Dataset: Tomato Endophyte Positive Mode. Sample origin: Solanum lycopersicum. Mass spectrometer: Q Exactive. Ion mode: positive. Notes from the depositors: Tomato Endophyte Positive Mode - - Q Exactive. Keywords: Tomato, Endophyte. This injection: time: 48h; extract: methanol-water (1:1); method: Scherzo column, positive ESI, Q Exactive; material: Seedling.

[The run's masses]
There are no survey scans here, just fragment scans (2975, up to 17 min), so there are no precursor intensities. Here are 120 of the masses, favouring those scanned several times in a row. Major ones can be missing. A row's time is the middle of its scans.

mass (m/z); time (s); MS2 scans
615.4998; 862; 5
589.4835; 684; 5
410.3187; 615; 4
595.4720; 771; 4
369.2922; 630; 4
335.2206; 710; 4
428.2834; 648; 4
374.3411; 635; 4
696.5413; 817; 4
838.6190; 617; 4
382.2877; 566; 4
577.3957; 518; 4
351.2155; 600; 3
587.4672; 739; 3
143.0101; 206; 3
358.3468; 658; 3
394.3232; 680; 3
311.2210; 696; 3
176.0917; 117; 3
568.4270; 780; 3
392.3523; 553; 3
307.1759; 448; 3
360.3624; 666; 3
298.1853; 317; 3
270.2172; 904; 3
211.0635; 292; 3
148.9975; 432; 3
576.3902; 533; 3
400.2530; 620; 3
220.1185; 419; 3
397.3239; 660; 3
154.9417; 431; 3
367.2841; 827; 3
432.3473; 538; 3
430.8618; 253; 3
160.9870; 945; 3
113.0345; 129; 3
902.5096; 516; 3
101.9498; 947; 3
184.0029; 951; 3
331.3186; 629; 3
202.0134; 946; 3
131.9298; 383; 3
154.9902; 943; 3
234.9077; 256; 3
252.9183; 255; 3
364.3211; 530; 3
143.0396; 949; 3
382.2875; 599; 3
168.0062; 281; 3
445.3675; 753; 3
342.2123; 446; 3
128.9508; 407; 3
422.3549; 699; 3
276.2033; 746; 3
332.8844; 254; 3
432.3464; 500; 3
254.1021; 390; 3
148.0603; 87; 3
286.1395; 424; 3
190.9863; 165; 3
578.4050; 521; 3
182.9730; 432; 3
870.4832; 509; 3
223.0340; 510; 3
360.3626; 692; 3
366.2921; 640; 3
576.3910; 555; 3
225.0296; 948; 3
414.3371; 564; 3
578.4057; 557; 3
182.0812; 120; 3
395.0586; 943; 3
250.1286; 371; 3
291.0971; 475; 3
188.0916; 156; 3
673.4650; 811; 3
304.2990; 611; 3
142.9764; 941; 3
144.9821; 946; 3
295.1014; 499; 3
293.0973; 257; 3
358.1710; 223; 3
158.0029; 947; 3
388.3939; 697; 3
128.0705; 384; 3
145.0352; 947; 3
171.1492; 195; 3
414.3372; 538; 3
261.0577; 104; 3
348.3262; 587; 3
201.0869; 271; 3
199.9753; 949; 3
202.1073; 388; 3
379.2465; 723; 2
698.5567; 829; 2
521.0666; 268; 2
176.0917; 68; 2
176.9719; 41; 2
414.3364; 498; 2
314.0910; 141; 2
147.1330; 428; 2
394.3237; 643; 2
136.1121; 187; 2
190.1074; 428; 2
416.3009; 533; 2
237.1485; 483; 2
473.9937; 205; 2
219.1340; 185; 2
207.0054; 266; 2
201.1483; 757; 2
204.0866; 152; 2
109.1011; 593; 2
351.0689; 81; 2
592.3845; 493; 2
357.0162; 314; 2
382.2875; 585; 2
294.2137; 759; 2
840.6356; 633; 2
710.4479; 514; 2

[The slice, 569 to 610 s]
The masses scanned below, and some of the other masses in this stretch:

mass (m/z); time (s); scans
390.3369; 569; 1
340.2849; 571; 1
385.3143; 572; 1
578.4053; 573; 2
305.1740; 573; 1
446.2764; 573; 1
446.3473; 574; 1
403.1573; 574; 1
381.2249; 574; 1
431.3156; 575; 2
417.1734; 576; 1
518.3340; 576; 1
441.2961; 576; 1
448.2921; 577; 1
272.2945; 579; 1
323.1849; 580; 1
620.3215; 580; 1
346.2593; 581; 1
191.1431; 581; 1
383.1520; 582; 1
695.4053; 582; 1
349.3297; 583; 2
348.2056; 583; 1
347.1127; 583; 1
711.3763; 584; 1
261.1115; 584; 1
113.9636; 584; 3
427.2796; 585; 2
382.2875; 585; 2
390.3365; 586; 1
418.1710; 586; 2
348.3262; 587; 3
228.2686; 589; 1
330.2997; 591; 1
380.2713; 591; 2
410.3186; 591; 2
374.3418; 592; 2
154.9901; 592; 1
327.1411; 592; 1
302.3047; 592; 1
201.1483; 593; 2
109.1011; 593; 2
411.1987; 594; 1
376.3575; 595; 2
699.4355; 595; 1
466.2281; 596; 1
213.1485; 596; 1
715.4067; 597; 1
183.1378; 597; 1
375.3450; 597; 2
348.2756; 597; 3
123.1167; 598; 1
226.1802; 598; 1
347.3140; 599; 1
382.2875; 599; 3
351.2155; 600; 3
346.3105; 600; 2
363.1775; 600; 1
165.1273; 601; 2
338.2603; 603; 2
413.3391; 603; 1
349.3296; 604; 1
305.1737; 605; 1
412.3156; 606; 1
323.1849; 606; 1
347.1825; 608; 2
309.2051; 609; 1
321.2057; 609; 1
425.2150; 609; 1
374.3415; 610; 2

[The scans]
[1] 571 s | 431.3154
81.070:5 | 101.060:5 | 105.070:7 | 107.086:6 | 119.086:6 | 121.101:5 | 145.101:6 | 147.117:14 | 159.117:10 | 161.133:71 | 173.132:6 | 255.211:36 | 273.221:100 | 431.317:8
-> Composition C27H43O4+; not identified further. Estimated probability 1.00. Class: Steroids and steroid derivatives.
Peaks: 431.317 precursor; 273.221 C19H29O+; 255.211 C19H27+; 173.132 C13H17+; 161.133 C12H17+; 159.117 C12H15+; 147.117 C11H15+; 145.101 C11H13+; 121.101 C9H13+; 119.086 C9H11+; 107.086 C8H11+; 105.070 C8H9+; 101.060 C5H9O2+; 81.070 C6H9+

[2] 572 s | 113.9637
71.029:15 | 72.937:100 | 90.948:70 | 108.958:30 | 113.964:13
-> Probably not a sample metabolite as such: iron adduct ion, FeC2H4NO+. Estimated probability 0.97.

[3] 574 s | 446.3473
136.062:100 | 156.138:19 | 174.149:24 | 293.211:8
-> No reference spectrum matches. No confident formula. Fragments with one fitting formula: 174.149 C9H20NO2+, 156.138 C9H18NO+, 136.062 C5H6N5+. Often a marker: 136.062 (protonated adenine); isomers are possible.

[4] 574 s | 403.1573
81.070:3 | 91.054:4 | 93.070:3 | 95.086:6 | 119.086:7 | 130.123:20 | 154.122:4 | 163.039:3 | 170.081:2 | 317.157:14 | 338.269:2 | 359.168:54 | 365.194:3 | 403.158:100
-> Likely formula C16H28O10 ([M+Na]+, ion C16H28NaO10+). Estimated probability 0.77.
Peaks: 403.158 precursor; 359.168 C15H28NaO8+ (CO2 lost); 317.157 C13H26NaO7+ (C3H2O3 lost); 163.039 C9H7O3+; 119.086 C9H11+; 95.086 C7H11+; 93.070 C7H9+; 91.054 C7H7+; 81.070 C6H9+

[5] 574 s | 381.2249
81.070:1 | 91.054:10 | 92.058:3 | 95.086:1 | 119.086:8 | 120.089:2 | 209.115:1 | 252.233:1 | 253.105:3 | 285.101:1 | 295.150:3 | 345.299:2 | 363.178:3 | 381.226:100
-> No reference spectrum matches. No confident formula. Fragments with one fitting formula: 119.086 C9H11+, 95.086 C7H11+, 91.054 C7H7+, 81.070 C6H9+. Often a marker: 91.054 (benzyl or tropylium); isomers are possible.

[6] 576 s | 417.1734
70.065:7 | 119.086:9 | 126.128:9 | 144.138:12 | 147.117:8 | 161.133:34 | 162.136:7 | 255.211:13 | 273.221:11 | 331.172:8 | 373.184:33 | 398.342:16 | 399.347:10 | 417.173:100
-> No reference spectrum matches. No confident formula. Precursor loses CO2 to 373.184, C3H2O3 to 331.172. Fragments with one fitting formula: 161.133 C12H17+, 147.117 C11H15+, 144.138 C8H18NO+, 126.128 C8H16N+, 119.086 C9H11+, 70.065 C4H8N+. Often a marker: 70.065 (proline immonium); isomers are possible.

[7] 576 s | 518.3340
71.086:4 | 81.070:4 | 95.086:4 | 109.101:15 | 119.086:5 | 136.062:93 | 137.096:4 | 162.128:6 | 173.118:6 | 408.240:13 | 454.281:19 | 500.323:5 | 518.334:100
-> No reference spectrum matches. Tentative formulas, best first: C27H44N5O5+, score 0.34. Fragments with one fitting formula: 173.118 C9H17O3+, 162.128 C11H16N+, 136.062 C5H6N5+, 119.086 C9H11+, 109.101 C8H13+. Often a marker: 136.062 (protonated adenine); isomers are possible.

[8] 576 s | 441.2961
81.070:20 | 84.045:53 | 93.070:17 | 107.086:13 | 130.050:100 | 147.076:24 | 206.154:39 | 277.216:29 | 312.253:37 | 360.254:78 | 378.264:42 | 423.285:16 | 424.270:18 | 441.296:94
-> Likely formula C23H40N2O6 ([M+H]+, ion C23H41N2O6+). Estimated probability 0.89. Class: Carboxylic acids and derivatives.
Peaks: 441.296 precursor; 424.270 C23H38NO6+ (NH3 lost); 423.285 C23H39N2O5+ (H2O lost); 378.264 C22H36NO4+ (CH5NO2 lost); 360.254 C22H34NO3+; 312.253 C18H34NO3+; 277.216 C18H29O2+; 206.154 C13H20NO+; 147.076 C5H11N2O3+; 130.050 C5H8NO3+; 107.086 C8H11+; 93.070 C7H9+; 84.045 C4H6NO+; 81.070 C6H9+

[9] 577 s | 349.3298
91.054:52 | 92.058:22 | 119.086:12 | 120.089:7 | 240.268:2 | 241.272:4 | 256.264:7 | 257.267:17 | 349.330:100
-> Composition C23H42NO+; not identified further. Estimated probability 0.90. Class: Benzene and substituted derivatives. What was isolated is the M+1 isotope of that ion.

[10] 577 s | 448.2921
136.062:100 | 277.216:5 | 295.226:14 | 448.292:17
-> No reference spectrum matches. Tentative formulas, best first: C23H38N5O4+, score 0.46. Fragments with one fitting formula: 136.062 C5H6N5+. Often a marker: 136.062 (protonated adenine); isomers are possible.

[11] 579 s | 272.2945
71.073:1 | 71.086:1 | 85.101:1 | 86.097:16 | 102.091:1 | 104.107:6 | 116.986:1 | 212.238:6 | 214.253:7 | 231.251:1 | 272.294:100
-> Likely formula C17H38NO ([M]+, ion C17H38NO+). Estimated probability 0.86.
Possible structures for C17H38NO [M]+ (probability): dodecyl-(2-hydroxypropyl)-dimethylazanium, CCCCCCCCCCCC[N+](C)(C)CC(C)O 45%; not listed 55%
Peaks: 272.294 precursor; 214.253 C14H32N+ (C3H6O lost); 212.238 C14H30N+ (C3H8O lost); 104.107 C5H14NO+; 102.091 C5H12NO+; 86.097 C5H12N+; 85.101 C6H13+; 71.086 C5H11+

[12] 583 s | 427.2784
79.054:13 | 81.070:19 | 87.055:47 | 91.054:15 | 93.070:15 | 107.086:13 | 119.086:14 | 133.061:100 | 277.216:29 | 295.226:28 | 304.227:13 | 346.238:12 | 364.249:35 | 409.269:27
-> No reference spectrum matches. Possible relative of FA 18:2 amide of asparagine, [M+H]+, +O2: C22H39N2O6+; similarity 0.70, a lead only. Tentative formulas, best first: C22H39N2O6+, score 0.58. The first would be C22H38N2O6 as [M+H]+. Under C22H39N2O6+: fragments: 409.269 C22H37N2O5+, 364.249 C21H34NO4+, 346.238 C21H32NO3+, 304.227 C19H30NO2+, 295.226 C18H31O3+, 277.216 C18H29O2+, 133.061 C4H9N2O3+, 119.086 C9H11+, 107.086 C8H11+, 93.070 C7H9+, 91.054 C7H7+, 87.055 C3H7N2O+, 81.070 C6H9+, 79.054 C6H7+. Precursor loses H2O to 409.269.

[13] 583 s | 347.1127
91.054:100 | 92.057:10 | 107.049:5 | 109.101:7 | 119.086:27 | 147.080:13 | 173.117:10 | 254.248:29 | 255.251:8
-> Tentative composition C18H19O7+. Estimated probability 0.54.
Peaks: 147.080 C10H11O+; 119.086 C9H11+; 109.101 C8H13+; 107.049 C7H7O+; 91.054 C7H7+

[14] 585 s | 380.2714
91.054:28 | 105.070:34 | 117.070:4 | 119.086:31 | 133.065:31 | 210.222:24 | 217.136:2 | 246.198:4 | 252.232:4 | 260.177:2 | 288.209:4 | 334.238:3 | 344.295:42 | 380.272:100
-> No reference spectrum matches. No confident formula. Precursor loses HCl to 344.295. Fragments with one fitting formula: 119.086 C9H11+, 117.070 C9H9+, 105.070 C8H9+, 91.054 C7H7+. Often a marker: 91.054 (benzyl or tropylium); isomers are possible.

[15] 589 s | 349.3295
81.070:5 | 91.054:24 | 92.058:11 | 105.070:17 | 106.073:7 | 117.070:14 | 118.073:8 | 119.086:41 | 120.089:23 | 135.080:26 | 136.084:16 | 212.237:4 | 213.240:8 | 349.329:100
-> Tentative composition C23H42NO+. What was isolated is the M+1 isotope of that ion. Estimated probability 0.74.

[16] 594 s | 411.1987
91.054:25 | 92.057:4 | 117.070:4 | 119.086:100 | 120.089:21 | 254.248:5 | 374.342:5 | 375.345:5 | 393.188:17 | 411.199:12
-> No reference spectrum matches. Tentative formulas, best first: C17H35N2O5S2+, score 0.12. Precursor loses H2O to 393.188. Fragments with one fitting formula: 119.086 C9H11+, 91.054 C7H7+. Often a marker: 91.054 (benzyl or tropylium); isomers are possible.

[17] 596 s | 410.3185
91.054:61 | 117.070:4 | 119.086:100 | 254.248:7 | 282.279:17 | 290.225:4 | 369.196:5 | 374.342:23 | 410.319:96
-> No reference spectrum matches. No confident formula. Precursor loses HCl to 374.342. Fragments with one fitting formula: 119.086 C9H11+, 91.054 C7H7+. Often a marker: 91.054 (benzyl or tropylium); isomers are possible.

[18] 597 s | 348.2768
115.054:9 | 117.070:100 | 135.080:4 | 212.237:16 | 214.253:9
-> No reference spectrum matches. No confident formula. Fragments with one fitting formula: 117.070 C9H9+, 115.054 C9H7+.

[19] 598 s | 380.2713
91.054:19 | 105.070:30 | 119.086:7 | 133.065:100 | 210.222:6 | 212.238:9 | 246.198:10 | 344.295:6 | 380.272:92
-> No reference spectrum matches. Tentative formulas, best first: C22H39NO2P+, score 0.09. Fragments with one fitting formula: 119.086 C9H11+, 105.070 C8H9+, 91.054 C7H7+. Often a marker: 91.054 (benzyl or tropylium); isomers are possible.

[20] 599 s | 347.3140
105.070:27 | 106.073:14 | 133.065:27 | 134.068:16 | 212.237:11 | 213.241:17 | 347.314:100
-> Likely formula C23H39NO ([M+H]+, ion C23H40NO+). What was isolated is the M+1 isotope of that ion. Estimated probability 0.72.

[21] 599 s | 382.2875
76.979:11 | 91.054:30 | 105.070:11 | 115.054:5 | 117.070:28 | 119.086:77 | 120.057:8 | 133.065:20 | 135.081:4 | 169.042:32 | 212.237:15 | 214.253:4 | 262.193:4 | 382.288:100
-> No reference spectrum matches. No confident formula. Fragments with one fitting formula: 135.081 C9H11O+, 119.086 C9H11+, 117.070 C9H9+, 115.054 C9H7+, 105.070 C8H9+, 91.054 C7H7+. Often a marker: 91.054 (benzyl or tropylium); isomers are possible.

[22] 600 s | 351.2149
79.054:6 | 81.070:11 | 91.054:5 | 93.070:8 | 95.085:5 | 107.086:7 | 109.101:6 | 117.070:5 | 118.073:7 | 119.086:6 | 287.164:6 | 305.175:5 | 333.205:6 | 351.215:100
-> Tentative composition C20H31O5+. This scan alone may not settle the call. Estimated probability 0.84.
Peaks: 351.215 precursor; 333.205 C20H29O4+ (H2O lost); 305.175 C18H25O4+ (C2H6O lost); 287.164 C18H23O3+; 119.086 C9H11+; 117.070 C9H9+; 109.101 C8H13+; 107.086 C8H11+; 95.085 C7H11+; 93.070 C7H9+; 91.054 C7H7+; 81.070 C6H9+; 79.054 C6H7+

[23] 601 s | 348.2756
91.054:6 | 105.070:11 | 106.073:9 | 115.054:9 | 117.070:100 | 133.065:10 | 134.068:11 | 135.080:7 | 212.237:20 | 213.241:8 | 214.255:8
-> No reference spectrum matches. Tentative formulas, best first: C18H38NO5+, score 0.18. Fragments with one fitting formula: 135.080 C9H11O+, 117.070 C9H9+, 115.054 C9H7+, 105.070 C8H9+, 91.054 C7H7+.

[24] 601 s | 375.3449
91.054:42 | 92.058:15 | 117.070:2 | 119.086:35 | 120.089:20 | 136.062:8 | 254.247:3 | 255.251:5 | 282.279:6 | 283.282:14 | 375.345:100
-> Likely formula C25H43NO ([M+H]+, ion C25H44NO+). What was isolated is the M+1 isotope of that ion. Estimated probability 0.72.

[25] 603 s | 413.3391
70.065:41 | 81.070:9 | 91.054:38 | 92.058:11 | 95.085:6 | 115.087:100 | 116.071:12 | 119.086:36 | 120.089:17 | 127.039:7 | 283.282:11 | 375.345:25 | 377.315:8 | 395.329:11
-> Likely formula C23H44N2O4 ([M+H]+, ion C23H45N2O4+). Estimated probability 0.91. Class: Carboxylic acids and derivatives.
Peaks: 377.315 C23H41N2O2+ (2 H2O lost); 127.039 C6H7O3+; 119.086 C9H11+; 116.071 C5H10NO2+; 115.087 C5H11N2O+; 95.085 C7H11+; 91.054 C7H7+; 81.070 C6H9+; 70.065 C4H8N+

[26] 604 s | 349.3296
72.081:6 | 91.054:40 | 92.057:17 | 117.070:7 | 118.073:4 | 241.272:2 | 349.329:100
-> Tentative composition C23H42NO+. What was isolated is the M+1 isotope of that ion. Estimated probability 0.53.

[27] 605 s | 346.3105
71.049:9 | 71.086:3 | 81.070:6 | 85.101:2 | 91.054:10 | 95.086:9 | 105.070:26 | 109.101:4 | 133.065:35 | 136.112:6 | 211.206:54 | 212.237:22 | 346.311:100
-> Likely formula C23H39NO ([M+H]+, ion C23H40NO+). This scan alone may not settle the call. Estimated probability 0.74.
Peaks: 346.311 precursor; 212.237 C14H30N+; 211.206 C14H27O+; 136.112 C9H14N+; 133.065 C9H9O+; 109.101 C8H13+; 105.070 C8H9+; 95.086 C7H11+; 91.054 C7H7+; 85.101 C6H13+; 81.070 C6H9+; 71.086 C5H11+; 71.049 C4H7O+

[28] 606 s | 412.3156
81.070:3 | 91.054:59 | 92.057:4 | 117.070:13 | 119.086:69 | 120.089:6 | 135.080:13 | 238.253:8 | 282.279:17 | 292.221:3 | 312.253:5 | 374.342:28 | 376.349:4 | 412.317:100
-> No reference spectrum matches. No confident formula. Fragments with one fitting formula: 135.080 C9H11O+, 119.086 C9H11+, 117.070 C9H9+, 91.054 C7H7+. Often a marker: 91.054 (benzyl or tropylium); isomers are possible.

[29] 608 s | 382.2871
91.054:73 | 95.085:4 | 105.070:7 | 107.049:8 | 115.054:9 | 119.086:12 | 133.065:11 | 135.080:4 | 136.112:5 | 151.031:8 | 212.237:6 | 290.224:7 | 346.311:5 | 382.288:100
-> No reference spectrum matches. No confident formula. Fragments with one fitting formula: 136.112 C9H14N+, 135.080 C9H11O+, 119.086 C9H11+, 115.054 C9H7+, 107.049 C7H7O+, 105.070 C8H9+, 95.085 C7H11+, 91.054 C7H7+. Often a marker: 91.054 (benzyl or tropylium); isomers are possible.

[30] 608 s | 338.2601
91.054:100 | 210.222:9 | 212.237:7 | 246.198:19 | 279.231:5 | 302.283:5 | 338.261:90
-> Composition C21H37ClN+; not identified further. Estimated probability 1.00. Class: Benzene and substituted derivatives.
Peaks: 338.261 precursor; 302.283 C21H36N+ (HCl lost); 246.198 C14H29ClN+ (C7H8 lost); 212.237 C14H30N+; 210.222 C14H28N+; 91.054 C7H7+

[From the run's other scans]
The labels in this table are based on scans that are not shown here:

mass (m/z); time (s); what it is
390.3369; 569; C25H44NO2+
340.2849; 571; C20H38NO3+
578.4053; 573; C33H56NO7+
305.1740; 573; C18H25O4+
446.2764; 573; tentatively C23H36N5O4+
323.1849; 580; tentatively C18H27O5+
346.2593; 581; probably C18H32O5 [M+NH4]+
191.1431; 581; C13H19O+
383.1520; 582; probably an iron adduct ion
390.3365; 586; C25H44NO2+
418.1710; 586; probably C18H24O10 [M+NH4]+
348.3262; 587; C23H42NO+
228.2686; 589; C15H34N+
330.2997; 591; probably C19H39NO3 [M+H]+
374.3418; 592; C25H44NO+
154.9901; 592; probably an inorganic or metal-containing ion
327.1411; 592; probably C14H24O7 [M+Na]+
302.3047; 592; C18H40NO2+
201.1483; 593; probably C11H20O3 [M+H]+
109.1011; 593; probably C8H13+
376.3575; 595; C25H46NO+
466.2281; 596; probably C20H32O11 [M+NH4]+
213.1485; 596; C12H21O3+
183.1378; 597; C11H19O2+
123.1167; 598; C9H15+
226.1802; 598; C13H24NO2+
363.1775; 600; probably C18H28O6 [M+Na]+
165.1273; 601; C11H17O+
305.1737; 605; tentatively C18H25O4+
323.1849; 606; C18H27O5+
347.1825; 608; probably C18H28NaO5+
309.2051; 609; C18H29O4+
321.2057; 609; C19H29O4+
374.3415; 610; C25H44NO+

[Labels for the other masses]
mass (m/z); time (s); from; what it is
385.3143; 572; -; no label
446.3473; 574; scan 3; no label
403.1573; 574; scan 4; probably C16H28O10 [M+Na]+
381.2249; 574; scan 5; no label
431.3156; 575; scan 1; C27H43O4+
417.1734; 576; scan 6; no label
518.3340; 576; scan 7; no label
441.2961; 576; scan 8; probably C23H40N2O6 [M+H]+
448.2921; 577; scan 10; no label
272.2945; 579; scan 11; probably C17H38NO [M]+
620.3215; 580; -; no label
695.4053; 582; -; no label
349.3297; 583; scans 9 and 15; perhaps an isotope peak of C23H42NO+
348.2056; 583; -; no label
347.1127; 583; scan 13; tentatively C18H19O7+
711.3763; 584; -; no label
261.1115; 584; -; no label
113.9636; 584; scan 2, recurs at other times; probably an iron adduct ion (perhaps background, or a peak's tail)
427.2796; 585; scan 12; no label
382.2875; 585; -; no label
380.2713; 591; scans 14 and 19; no label
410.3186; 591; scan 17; no label
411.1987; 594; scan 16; no label
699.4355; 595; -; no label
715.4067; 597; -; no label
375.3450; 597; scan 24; perhaps an isotope peak of C25H44NO+
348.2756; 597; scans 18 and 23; no label
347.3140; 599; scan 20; perhaps an isotope peak of C23H40NO+
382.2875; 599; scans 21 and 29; no label
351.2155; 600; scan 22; tentatively C20H31O5+
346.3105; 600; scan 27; probably C23H39NO [M+H]+
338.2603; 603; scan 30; C21H37ClN+
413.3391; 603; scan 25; probably C23H44N2O4 [M+H]+
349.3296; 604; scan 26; perhaps an isotope peak of C23H42NO+
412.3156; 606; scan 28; no label
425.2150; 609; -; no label